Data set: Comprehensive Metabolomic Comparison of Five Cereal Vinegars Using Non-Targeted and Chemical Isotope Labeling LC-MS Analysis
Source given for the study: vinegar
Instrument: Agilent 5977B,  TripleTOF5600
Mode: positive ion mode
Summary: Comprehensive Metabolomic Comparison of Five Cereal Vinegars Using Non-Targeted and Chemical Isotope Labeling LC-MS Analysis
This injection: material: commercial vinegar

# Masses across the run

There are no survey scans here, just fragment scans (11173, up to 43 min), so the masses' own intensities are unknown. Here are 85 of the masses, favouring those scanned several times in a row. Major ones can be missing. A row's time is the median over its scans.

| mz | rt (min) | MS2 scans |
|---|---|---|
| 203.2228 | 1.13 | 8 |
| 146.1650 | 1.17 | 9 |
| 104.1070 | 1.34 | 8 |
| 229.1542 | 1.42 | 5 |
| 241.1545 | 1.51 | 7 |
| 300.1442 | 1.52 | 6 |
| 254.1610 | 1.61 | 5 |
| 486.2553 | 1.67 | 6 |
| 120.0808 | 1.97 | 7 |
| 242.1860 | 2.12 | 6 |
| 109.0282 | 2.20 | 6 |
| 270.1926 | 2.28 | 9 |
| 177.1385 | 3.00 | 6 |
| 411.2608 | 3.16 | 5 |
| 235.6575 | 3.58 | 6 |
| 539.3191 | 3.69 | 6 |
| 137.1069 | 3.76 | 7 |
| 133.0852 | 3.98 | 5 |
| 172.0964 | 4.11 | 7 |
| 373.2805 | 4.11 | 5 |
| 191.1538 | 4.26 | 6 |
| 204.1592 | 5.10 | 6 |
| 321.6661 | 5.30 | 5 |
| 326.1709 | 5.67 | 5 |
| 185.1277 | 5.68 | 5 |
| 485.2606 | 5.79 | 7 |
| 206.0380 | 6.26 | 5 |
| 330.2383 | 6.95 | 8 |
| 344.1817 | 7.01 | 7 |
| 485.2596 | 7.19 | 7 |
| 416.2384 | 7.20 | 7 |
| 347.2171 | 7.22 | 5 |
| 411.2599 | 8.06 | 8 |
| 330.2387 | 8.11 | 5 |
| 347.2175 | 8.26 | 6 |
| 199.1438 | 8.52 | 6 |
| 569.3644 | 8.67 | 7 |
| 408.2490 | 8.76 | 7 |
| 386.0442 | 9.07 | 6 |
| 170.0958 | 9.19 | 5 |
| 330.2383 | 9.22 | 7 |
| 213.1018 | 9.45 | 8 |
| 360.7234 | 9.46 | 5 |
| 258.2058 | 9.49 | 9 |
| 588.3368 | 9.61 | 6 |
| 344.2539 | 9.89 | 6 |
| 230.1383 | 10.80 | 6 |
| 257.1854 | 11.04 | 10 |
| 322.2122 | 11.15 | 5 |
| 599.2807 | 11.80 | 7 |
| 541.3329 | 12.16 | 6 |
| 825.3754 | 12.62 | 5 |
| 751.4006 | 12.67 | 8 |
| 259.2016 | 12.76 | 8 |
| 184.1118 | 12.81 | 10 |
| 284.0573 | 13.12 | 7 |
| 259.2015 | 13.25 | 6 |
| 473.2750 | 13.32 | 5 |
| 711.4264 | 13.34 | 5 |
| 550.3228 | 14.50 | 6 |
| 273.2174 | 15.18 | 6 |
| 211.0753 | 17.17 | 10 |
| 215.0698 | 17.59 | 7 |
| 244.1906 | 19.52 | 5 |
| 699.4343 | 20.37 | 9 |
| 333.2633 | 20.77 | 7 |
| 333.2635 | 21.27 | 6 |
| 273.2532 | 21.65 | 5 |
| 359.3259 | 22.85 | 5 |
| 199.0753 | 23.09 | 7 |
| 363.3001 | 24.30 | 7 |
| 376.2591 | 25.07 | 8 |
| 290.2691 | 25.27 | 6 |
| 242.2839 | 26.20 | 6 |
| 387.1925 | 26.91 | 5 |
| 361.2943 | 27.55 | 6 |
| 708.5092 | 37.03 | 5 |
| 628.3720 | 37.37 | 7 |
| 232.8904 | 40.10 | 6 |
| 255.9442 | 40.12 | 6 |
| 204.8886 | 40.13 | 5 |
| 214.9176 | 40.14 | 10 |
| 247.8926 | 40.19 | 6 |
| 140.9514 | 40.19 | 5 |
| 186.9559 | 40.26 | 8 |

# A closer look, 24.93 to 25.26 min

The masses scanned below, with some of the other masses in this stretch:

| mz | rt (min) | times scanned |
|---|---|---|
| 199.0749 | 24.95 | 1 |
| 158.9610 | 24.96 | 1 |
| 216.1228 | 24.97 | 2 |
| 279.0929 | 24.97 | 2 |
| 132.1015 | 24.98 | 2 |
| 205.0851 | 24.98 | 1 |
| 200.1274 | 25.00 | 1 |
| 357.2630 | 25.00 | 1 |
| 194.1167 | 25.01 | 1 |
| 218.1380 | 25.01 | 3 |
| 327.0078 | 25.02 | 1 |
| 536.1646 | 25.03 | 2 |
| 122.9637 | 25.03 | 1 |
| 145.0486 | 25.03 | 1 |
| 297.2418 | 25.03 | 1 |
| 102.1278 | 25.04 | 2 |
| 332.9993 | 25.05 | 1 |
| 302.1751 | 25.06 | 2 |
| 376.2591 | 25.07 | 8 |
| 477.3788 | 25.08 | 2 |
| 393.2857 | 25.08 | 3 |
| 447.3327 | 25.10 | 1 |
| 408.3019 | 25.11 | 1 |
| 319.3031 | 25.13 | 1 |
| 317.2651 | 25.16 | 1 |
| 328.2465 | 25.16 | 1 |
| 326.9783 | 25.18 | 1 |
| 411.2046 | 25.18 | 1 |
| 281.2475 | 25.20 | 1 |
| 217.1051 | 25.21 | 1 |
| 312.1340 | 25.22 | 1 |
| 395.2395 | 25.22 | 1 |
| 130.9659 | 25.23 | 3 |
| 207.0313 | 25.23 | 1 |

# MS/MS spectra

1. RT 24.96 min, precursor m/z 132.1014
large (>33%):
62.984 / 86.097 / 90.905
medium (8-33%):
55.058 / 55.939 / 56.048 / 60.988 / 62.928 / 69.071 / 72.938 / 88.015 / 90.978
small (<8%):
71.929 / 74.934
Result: Ion C6H14NO2+, likely [M+H]+ of C6H13NO2; structure open. Much of the strong signal is not assigned to this ion.

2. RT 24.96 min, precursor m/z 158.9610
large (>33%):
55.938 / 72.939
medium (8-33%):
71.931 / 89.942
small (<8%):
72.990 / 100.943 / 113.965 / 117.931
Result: Reads as inorganic or metal-containing ion. (p = 0.80)

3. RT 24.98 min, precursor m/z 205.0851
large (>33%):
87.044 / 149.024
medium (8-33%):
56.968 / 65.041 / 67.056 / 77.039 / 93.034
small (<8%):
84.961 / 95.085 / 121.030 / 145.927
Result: The ion is C12H13O3+. (p = 1.00).
Candidates for C12H14O4 [M+H-H2O]+, with the chance of each: Monobutyl phthalate, CCCCOC(=O)c1ccccc1C(=O)O 0.07; Diethyl phthalate, CCOC(=O)c1ccccc1C(=O)OCC 0.04; other 0.89
Assigned peaks: 77.039 = C6H5+; 87.044 = C4H7O2+; 93.034 = C6H5O+; 149.024 = C8H5O3+ (loss of C4H8)

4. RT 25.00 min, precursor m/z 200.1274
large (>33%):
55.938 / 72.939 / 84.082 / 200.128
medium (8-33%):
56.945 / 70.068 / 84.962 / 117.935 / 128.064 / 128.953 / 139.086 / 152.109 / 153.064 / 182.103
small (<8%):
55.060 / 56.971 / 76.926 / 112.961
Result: Tentative composition C10H18NO3+. Much of the strong signal is not assigned to this ion.

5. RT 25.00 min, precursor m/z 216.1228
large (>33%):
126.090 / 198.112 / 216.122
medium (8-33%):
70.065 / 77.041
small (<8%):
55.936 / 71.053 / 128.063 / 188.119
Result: The ion is C10H18NO4+. (p = 1.00).
Assigned peaks: 70.065 = C4H8N+; 126.090 = C7H12NO+ (loss of C3H6O3); 198.112 = C10H16NO3+ (loss of H2O); 216.122 = C10H18NO4+ precursor

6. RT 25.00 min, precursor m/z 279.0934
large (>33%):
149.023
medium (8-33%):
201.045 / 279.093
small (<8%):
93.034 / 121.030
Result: The ion is C18H16OP+. Much of the strong signal is not assigned to this ion.

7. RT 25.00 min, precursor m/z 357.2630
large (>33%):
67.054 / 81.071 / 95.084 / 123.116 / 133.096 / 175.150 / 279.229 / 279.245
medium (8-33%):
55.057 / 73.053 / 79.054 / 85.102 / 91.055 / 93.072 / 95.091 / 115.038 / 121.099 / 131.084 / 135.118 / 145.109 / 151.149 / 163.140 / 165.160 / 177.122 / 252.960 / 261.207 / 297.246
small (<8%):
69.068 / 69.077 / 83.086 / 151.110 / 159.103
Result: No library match. No confident formula. Low-mass fragments fit 151.149 C11H19+, 91.055 C7H7+, 85.102 C6H13+, 79.054 C6H7+, 67.054 C5H7+.

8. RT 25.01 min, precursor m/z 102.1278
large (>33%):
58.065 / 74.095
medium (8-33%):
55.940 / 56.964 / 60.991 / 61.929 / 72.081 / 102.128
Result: Tentative composition C6H16N+. The call may need more than this one scan. (p = 0.83).
Candidates, with the chance of each: Triethylamine, CCN(CC)CC as [M+H]+ 0.28; hexylamine, CCCCCCN as [M+H]+ 0.08; diethyl(dimethyl)azanium, CC[N+](C)(C)CC as [M]+ 0.03; other 0.61
Assigned peaks: 58.065 = C3H8N+ (loss of C3H8); 72.081 = C4H10N+ (loss of C2H6); 102.128 = C6H16N+ precursor

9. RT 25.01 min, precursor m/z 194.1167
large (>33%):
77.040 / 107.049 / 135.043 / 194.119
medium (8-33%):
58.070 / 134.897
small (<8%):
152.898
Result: The ion is C11H16NO2+. (p = 1.00).
Assigned peaks: 107.049 = C7H7O+ (loss of C4H9NO); 135.043 = C8H7O2+ (loss of C3H9N); 194.119 = C11H16NO2+ precursor

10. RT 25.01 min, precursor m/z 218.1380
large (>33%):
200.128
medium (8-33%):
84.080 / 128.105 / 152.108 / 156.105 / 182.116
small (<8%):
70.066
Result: The ion is C10H20NO4+. (p = 1.00).
Assigned peaks: 70.066 = C4H8N+; 84.080 = C5H10N+; 152.108 = C9H14NO+; 200.128 = C10H18NO3+ (loss of H2O)

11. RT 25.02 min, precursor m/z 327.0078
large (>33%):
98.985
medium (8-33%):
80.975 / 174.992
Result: Tentative composition C9H19Cl3O4P+.

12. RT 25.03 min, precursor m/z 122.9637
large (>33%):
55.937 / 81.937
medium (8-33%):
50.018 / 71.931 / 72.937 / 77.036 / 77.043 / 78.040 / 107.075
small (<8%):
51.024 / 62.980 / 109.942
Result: Reads as inorganic or metal-containing ion. (p = 0.80)

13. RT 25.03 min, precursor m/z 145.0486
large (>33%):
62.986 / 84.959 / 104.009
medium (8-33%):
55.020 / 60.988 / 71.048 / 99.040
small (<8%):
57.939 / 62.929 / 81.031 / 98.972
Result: The ion is C6H9O4+. Much of the strong signal is not assigned to this ion.

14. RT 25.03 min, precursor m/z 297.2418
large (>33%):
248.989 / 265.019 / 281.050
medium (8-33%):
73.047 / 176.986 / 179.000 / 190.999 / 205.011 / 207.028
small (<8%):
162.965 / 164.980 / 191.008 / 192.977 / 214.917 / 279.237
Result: Reads as siloxane background ion. (p = 0.95)

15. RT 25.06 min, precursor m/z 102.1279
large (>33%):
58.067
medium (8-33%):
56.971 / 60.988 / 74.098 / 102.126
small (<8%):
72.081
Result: Tentative composition C6H16N+. The call may need more than this one scan. Much of the strong signal is not assigned to this ion.

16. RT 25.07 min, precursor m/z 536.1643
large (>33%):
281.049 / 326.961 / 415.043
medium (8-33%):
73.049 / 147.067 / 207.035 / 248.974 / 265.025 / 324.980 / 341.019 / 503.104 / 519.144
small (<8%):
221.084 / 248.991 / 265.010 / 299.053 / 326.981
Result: Reads as siloxane background ion. (p = 0.95)

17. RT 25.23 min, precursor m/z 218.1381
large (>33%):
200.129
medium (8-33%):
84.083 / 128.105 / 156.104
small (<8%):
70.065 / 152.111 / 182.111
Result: Tentative composition C10H20NO4+. The call may need more than this one scan. (p = 0.77).
Assigned peaks: 70.065 = C4H8N+; 200.129 = C10H18NO3+ (loss of H2O)

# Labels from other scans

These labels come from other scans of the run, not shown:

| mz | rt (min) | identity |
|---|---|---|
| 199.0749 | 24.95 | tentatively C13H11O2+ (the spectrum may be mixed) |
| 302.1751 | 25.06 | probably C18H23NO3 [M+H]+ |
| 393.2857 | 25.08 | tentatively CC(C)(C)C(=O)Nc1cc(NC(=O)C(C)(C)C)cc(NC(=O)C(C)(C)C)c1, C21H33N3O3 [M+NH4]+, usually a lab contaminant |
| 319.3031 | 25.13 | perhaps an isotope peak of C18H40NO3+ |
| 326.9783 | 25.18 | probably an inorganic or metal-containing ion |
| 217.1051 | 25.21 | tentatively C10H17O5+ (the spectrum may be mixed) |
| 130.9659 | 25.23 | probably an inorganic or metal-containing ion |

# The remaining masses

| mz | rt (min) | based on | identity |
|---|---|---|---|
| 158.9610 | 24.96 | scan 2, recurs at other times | probably an inorganic or metal-containing ion (perhaps background, or a peak's tail) |
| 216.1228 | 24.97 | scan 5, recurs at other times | C10H18NO4+ (perhaps background, or a peak's tail) |
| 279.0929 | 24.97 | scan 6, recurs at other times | probably C18H16OP+ (the spectrum may be mixed) (perhaps background, or a peak's tail) |
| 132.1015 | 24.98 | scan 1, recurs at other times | probably C6H13NO2 [M+H]+ (the spectrum may be mixed) (perhaps background, or a peak's tail) |
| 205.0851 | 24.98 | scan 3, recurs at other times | C12H13O3+ (perhaps background, or a peak's tail) |
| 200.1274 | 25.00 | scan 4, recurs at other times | tentatively C10H18NO3+ (the spectrum may be mixed) (perhaps background, or a peak's tail) |
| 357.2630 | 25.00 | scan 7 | unknown |
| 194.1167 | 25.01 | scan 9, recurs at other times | C11H16NO2+ (perhaps background, or a peak's tail) |
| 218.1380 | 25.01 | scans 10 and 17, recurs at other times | C10H20NO4+ (perhaps background, or a peak's tail) |
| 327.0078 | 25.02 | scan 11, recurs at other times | tentatively C9H19Cl3O4P+ (perhaps background, or a peak's tail) |
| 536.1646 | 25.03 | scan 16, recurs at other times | probably a siloxane background ion (perhaps background, or a peak's tail) |
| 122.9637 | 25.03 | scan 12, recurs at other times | probably an inorganic or metal-containing ion (perhaps background, or a peak's tail) |
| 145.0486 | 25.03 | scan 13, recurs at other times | probably C6H9O4+ (the spectrum may be mixed) (perhaps background, or a peak's tail) |
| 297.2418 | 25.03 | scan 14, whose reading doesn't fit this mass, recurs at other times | unknown (perhaps background, or a peak's tail) |
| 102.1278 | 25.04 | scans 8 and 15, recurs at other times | tentatively C6H16N+ (perhaps background, or a peak's tail) |
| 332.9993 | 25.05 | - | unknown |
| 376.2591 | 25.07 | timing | probably [M+H]+ of the molecule that gives 393.2857 (C21H33N3O3), usually a lab contaminant |
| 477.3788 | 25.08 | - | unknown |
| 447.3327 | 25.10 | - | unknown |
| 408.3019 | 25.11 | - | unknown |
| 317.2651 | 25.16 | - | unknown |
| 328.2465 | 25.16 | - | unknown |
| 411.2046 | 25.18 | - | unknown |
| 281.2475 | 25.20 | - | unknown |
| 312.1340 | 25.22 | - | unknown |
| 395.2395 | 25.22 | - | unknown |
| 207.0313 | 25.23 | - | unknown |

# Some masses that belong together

- At 25.08 min, 2 masses probably come from one molecule, tentatively CC(C)(C)C(=O)Nc1cc(NC(=O)C(C)(C)C)cc(NC(=O)C(C)(C)C)c1 (C21H33N3O3), usually a lab contaminant: 393.2857 [M+NH4]+ and 376.2591 [M+H]+.